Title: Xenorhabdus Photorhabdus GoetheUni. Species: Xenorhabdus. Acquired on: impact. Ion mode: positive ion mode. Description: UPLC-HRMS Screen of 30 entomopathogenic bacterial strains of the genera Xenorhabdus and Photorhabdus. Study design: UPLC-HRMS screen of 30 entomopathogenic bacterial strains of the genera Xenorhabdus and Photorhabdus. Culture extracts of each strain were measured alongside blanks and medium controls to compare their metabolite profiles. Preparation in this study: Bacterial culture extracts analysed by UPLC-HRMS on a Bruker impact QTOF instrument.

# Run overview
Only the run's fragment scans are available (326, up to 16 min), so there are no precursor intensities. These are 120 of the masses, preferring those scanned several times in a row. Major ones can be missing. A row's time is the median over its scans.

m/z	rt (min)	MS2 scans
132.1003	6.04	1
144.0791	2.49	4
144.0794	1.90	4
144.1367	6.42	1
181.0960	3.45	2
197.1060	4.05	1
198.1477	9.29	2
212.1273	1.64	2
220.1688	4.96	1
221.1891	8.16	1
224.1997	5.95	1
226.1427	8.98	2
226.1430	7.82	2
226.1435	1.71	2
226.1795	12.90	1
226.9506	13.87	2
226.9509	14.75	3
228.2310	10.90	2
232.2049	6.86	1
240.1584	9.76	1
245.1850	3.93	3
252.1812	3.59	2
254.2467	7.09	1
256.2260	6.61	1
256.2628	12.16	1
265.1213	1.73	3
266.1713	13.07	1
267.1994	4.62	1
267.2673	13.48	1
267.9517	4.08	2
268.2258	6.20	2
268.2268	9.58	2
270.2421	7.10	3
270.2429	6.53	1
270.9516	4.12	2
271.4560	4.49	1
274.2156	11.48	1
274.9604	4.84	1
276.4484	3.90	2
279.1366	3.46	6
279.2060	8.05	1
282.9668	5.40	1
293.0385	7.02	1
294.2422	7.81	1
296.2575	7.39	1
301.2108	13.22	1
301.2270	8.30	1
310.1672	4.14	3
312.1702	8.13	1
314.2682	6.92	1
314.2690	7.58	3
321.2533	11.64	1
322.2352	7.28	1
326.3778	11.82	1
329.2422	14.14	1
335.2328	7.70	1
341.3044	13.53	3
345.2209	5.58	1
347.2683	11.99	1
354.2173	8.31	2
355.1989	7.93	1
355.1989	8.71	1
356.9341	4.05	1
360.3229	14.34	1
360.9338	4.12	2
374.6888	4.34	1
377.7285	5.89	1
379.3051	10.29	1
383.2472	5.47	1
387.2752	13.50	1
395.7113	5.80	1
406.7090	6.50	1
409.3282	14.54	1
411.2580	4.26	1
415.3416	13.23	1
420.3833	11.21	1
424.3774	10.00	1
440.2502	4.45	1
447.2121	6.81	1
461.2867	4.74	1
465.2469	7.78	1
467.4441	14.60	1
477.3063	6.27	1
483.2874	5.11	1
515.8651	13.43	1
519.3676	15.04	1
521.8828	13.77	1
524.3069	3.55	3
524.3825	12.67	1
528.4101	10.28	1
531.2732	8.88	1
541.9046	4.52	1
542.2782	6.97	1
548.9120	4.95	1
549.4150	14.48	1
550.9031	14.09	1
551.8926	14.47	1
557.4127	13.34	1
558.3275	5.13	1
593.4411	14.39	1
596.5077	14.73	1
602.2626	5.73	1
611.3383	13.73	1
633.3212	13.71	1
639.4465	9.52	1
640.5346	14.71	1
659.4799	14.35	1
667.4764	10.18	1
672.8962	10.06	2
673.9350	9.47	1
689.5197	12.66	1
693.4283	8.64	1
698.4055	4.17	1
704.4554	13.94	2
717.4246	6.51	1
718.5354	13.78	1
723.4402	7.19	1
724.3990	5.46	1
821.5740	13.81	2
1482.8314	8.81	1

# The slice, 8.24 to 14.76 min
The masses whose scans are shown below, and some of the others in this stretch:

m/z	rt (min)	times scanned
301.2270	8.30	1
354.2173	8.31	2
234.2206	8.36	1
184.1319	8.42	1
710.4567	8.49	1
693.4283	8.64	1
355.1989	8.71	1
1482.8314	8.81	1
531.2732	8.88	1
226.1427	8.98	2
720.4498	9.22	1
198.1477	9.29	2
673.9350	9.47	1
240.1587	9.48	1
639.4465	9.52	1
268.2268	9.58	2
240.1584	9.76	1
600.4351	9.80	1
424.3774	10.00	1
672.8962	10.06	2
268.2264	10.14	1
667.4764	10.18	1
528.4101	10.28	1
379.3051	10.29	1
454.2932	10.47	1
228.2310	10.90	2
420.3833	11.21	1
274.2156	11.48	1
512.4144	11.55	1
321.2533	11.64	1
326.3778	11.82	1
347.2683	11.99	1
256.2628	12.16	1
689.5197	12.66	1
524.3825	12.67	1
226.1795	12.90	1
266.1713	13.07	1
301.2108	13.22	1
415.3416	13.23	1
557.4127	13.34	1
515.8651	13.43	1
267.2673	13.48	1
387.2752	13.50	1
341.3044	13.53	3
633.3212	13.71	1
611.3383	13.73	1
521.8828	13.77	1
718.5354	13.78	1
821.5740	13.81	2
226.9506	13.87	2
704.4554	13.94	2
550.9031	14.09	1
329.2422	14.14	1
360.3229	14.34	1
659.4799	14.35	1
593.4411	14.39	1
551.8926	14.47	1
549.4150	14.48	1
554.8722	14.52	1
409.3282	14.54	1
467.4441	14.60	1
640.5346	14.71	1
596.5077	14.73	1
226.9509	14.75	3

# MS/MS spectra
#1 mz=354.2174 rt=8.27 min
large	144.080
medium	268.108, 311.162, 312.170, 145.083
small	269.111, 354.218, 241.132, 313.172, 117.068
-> Best ion formula, uncertain: C21H28N3O2+. (p = 0.51). Class: Indoles and derivatives.
Assigned peaks:
354.218 C21H28N3O2+ precursor
312.170 C18H22N3O2+
268.108 C15H14N3O2+
144.080 C10H10N+

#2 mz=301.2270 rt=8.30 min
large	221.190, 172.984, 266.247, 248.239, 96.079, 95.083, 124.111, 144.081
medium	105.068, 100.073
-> Unknown.

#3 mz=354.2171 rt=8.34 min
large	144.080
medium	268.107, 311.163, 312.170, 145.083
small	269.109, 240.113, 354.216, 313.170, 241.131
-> Best ion formula, uncertain: C21H28N3O2+. (p = 0.51). Class: Indoles and derivatives.
Assigned peaks:
354.216 C21H28N3O2+ precursor
312.170 C18H22N3O2+
268.107 C15H14N3O2+
240.113 C14H14N3O+
144.080 C10H10N+

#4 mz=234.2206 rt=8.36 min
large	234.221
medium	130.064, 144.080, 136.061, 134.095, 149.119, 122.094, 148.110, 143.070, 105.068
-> Best ion formula, uncertain: C16H28N+.

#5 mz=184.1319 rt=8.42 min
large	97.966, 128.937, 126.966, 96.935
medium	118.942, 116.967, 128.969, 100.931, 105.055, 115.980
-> Best ion formula, uncertain: C10H18NO2+. Some main peaks are unassigned, so the spectrum may be mixed.

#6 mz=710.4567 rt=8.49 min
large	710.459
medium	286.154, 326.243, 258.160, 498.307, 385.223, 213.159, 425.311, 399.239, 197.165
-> Best ion formula, uncertain: C38H60N7O6+. (p = 0.61). Class: Carboxylic acids and derivatives.
Assigned peaks:
710.459 C38H60N7O6+ precursor
258.160 C15H20N3O+
213.159 C11H21N2O2+
197.165 C11H21N2O+

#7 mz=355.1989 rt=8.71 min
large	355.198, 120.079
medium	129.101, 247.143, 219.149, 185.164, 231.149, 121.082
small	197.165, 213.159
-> Best ion formula, uncertain: C21H27N2O3+. (p = 0.60).
Assigned peaks:
355.198 C21H27N2O3+ precursor
247.143 C14H19N2O2+
231.149 C14H19N2O+
219.149 C13H19N2O+
213.159 C11H21N2O2+
197.165 C11H21N2O+
185.164 C10H21N2O+
129.101 C6H13N2O+
120.079 C8H10N+

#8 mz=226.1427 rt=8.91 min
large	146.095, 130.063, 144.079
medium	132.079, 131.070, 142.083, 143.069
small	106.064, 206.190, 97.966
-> C12H20NO3+; most likely C12H19NO3 as [M+H]+. No structure assigned. (p = 0.77).
Assigned peaks:
146.095 C10H12N+
144.079 C10H10N+
143.069 C7H11O3+
132.079 C9H10N+
131.070 C6H11O3+
130.063 C9H8N+
106.064 C7H8N+

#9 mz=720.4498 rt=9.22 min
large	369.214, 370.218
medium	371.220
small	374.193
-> Formula candidates: C36H66NO13+, score 0.12.

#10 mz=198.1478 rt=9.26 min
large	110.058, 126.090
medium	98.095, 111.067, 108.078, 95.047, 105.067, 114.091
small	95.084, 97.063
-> C11H20NO2+; most likely C11H19NO2 as [M+H]+. No structure assigned. (p = 0.81).
Assigned peaks:
126.090 C7H12NO+
114.091 C6H12NO+
110.058 C6H8NO+
108.078 C7H10N+
105.067 C8H9+
98.095 C6H12N+
97.063 C6H9O+
95.084 C7H11+
95.047 C6H7O+

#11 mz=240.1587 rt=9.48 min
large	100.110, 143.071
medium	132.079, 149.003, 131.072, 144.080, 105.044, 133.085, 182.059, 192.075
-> Best ion formula, uncertain: C13H22NO3+. (p = 0.73).
Assigned peaks:
144.080 C10H10N+
143.071 C7H11O3+
132.079 C9H10N+
100.110 C6H14N+

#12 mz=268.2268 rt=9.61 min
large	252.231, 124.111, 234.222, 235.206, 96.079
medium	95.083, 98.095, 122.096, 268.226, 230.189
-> The ion is C16H30NO2+.

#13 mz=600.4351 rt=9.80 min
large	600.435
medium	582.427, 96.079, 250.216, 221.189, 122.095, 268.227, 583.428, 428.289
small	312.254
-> Formula candidates: C35H58N3O5+, score 0.40.

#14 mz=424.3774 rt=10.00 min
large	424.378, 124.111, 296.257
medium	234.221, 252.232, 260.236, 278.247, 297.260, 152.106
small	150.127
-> The ion is C26H50NO3+. (p = 0.92).
Assigned peaks:
424.378 C26H50NO3+ precursor
296.257 C18H34NO2+
278.247 C18H32NO+
252.232 C16H30NO+
234.221 C16H28N+
152.106 C9H14NO+
150.127 C10H16N+
124.111 C8H14N+

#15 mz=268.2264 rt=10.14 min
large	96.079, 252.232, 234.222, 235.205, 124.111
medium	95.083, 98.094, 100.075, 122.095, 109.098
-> The ion is C16H30NO2+. (p = 0.98).
Assigned peaks:
124.111 C8H14N+
122.095 C8H12N+
100.075 C5H10NO+
98.094 C6H12N+
96.079 C6H10N+
95.083 C7H11+

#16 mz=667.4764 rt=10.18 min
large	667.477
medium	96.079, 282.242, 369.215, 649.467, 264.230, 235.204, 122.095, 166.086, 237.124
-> Mass differences fit H2O to 649.467. Formula candidates: C37H68N2O6P+, score 0.19.

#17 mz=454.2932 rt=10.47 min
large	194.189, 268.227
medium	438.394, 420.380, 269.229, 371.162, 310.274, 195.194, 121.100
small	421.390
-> Tentatively the lipid LPE 16:0 (C21H44NO7P, [M+H]+). This scan alone may not settle the call. (p = 0.51).
Assigned peaks:
310.274 C19H36NO2+
268.227 C16H30NO2+
194.189 C13H24N+
121.100 C9H13+

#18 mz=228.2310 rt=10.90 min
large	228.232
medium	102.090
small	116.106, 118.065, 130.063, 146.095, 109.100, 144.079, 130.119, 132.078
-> C14H30NO+; most likely C14H29NO as [M+H]+. No structure assigned. (p = 0.75).
Assigned peaks:
228.232 C14H30NO+ precursor
116.106 C6H14NO+
109.100 C8H13+
102.090 C5H12NO+
Possible structures for C14H29NO [M+H]+ (probability):
NN-Dimethyllauramide, CCCCCCCCCCCC(=O)N(C)C, p=0.38
Tetradecanamide, CCCCCCCCCCCCCC(N)=O, p=0.06
other, p=0.56

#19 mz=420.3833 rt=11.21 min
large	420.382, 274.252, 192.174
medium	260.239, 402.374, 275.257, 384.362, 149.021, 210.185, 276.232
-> Best ion formula, uncertain: C27H50NO2+. (p = 0.51).
Assigned peaks:
420.382 C27H50NO2+ precursor
402.374 C27H48NO+
384.362 C27H46N+
276.232 C18H30NO+
274.252 C19H32N+
210.185 C13H24NO+
192.174 C13H22N+

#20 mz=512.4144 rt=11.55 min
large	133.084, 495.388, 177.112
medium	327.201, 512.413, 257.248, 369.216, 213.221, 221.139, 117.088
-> [M+NH4]+ of C26H54O8; a weak lead is Dodecylheptaglycol, CCCCCCCCCCCCOCCOCCOCCOCCOCCOCCOCCO or something close to it. (p = 0.61). Class: Organooxygen compounds.
Assigned peaks:
512.413 C26H58NO8+ precursor
495.388 C26H55O8+
327.201 C14H31O8+
257.248 C16H33O2+
213.221 C14H29O+
177.112 C8H17O4+
133.084 C6H13O3+
117.088 C6H13O2+

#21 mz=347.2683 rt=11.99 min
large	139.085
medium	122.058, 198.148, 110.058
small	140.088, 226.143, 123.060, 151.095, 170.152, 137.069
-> Best ion formula, uncertain: C21H35N2O2+. (p = 0.51).
Assigned peaks:
198.148 C11H20NO2+
139.085 C7H11N2O+
122.058 C7H8NO+
110.058 C6H8NO+

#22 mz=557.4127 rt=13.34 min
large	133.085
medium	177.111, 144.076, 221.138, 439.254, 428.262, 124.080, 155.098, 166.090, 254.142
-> Unassigned.

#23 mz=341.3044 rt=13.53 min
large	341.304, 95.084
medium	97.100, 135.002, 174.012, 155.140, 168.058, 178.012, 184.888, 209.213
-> Best ion formula, uncertain: C21H41O3+.

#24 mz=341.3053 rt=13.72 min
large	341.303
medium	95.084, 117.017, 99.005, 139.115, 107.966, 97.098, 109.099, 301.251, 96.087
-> Best ion formula, uncertain: C21H41O3+. This scan alone may not settle the call.

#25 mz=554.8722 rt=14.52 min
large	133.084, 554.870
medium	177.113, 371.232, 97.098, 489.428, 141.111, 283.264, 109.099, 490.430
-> No annotation.

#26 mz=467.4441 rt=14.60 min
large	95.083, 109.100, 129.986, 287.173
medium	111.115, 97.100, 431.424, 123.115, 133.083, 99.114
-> C30H59O3+; most likely C30H58O3 as [M+H]+. No structure assigned. (p = 0.86).
Assigned peaks:
431.424 C30H55O+
123.115 C9H15+
111.115 C8H15+
109.100 C8H13+
97.100 C7H13+
95.083 C7H11+

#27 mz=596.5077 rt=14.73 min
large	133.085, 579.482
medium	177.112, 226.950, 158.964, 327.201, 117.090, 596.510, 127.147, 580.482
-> Best ion formula, uncertain: C32H70NO8+. (p = 0.65).
Assigned peaks:
579.482 C32H67O8+
127.147 C9H19+
117.090 C6H13O2+
Possible structures for C32H66O8 [M+NH4]+ (probability):
CCCCCCCCCCCCCCCCCCOCCOCCOCCOCCOCCOCCOCCO, p=0.38
CCCCCCCCCCCCOCCOCCOCCOCCOCCOCCOCCOCCCCCC, p=0.08
CCCCCCCCCCCCCOCCOCCOCCOCCOCCOCCOCCOCCCCC, p=0.04
other, p=0.50

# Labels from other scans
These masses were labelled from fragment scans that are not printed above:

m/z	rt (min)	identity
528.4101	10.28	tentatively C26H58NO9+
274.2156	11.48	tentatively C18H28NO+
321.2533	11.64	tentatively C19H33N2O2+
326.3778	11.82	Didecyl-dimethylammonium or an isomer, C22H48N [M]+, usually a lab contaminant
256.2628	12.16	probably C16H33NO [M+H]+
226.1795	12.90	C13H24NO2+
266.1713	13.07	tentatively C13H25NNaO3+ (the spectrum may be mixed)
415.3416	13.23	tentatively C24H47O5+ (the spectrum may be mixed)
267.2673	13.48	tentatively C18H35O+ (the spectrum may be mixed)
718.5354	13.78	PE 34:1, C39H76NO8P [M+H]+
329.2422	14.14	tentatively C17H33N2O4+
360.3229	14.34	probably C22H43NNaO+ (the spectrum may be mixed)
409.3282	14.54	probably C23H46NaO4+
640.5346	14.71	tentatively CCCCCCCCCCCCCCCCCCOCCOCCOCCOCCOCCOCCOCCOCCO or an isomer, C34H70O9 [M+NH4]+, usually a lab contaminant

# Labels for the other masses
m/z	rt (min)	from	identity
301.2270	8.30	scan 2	unknown
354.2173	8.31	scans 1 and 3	tentatively C21H28N3O2+
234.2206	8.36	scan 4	tentatively C16H28N+
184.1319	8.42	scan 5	tentatively C10H18NO2+ (the spectrum may be mixed)
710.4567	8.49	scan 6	tentatively C38H60N7O6+
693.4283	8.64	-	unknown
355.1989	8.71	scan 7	tentatively C21H27N2O3+
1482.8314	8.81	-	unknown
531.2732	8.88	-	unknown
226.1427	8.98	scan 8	probably C12H19NO3 [M+H]+
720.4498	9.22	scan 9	unknown
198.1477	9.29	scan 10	probably C11H19NO2 [M+H]+
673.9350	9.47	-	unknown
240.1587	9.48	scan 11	tentatively C13H22NO3+
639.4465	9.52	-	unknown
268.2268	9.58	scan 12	probably C16H30NO2+
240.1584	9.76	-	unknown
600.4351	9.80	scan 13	unknown
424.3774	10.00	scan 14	C26H50NO3+
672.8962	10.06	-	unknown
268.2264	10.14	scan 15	C16H30NO2+
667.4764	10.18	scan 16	unknown
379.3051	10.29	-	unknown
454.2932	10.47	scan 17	tentatively LPE 16:0, C21H44NO7P [M+H]+
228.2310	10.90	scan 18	probably C14H29NO [M+H]+
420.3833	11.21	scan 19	tentatively C27H50NO2+
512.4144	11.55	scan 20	tentatively Dodecylheptaglycol or an isomer, C26H54O8 [M+NH4]+, usually a lab contaminant
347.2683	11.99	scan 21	tentatively C21H35N2O2+
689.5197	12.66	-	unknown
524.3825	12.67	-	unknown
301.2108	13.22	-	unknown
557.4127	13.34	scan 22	unknown
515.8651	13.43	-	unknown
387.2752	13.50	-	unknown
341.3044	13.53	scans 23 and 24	tentatively C21H41O3+
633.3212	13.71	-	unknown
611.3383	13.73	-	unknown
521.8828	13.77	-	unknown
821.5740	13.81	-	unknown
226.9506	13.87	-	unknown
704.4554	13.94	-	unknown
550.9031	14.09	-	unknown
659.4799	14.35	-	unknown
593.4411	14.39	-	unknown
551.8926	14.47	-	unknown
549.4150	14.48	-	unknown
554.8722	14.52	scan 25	unknown
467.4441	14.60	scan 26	probably C30H58O3 [M+H]+
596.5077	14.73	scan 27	tentatively C32H70NO8+
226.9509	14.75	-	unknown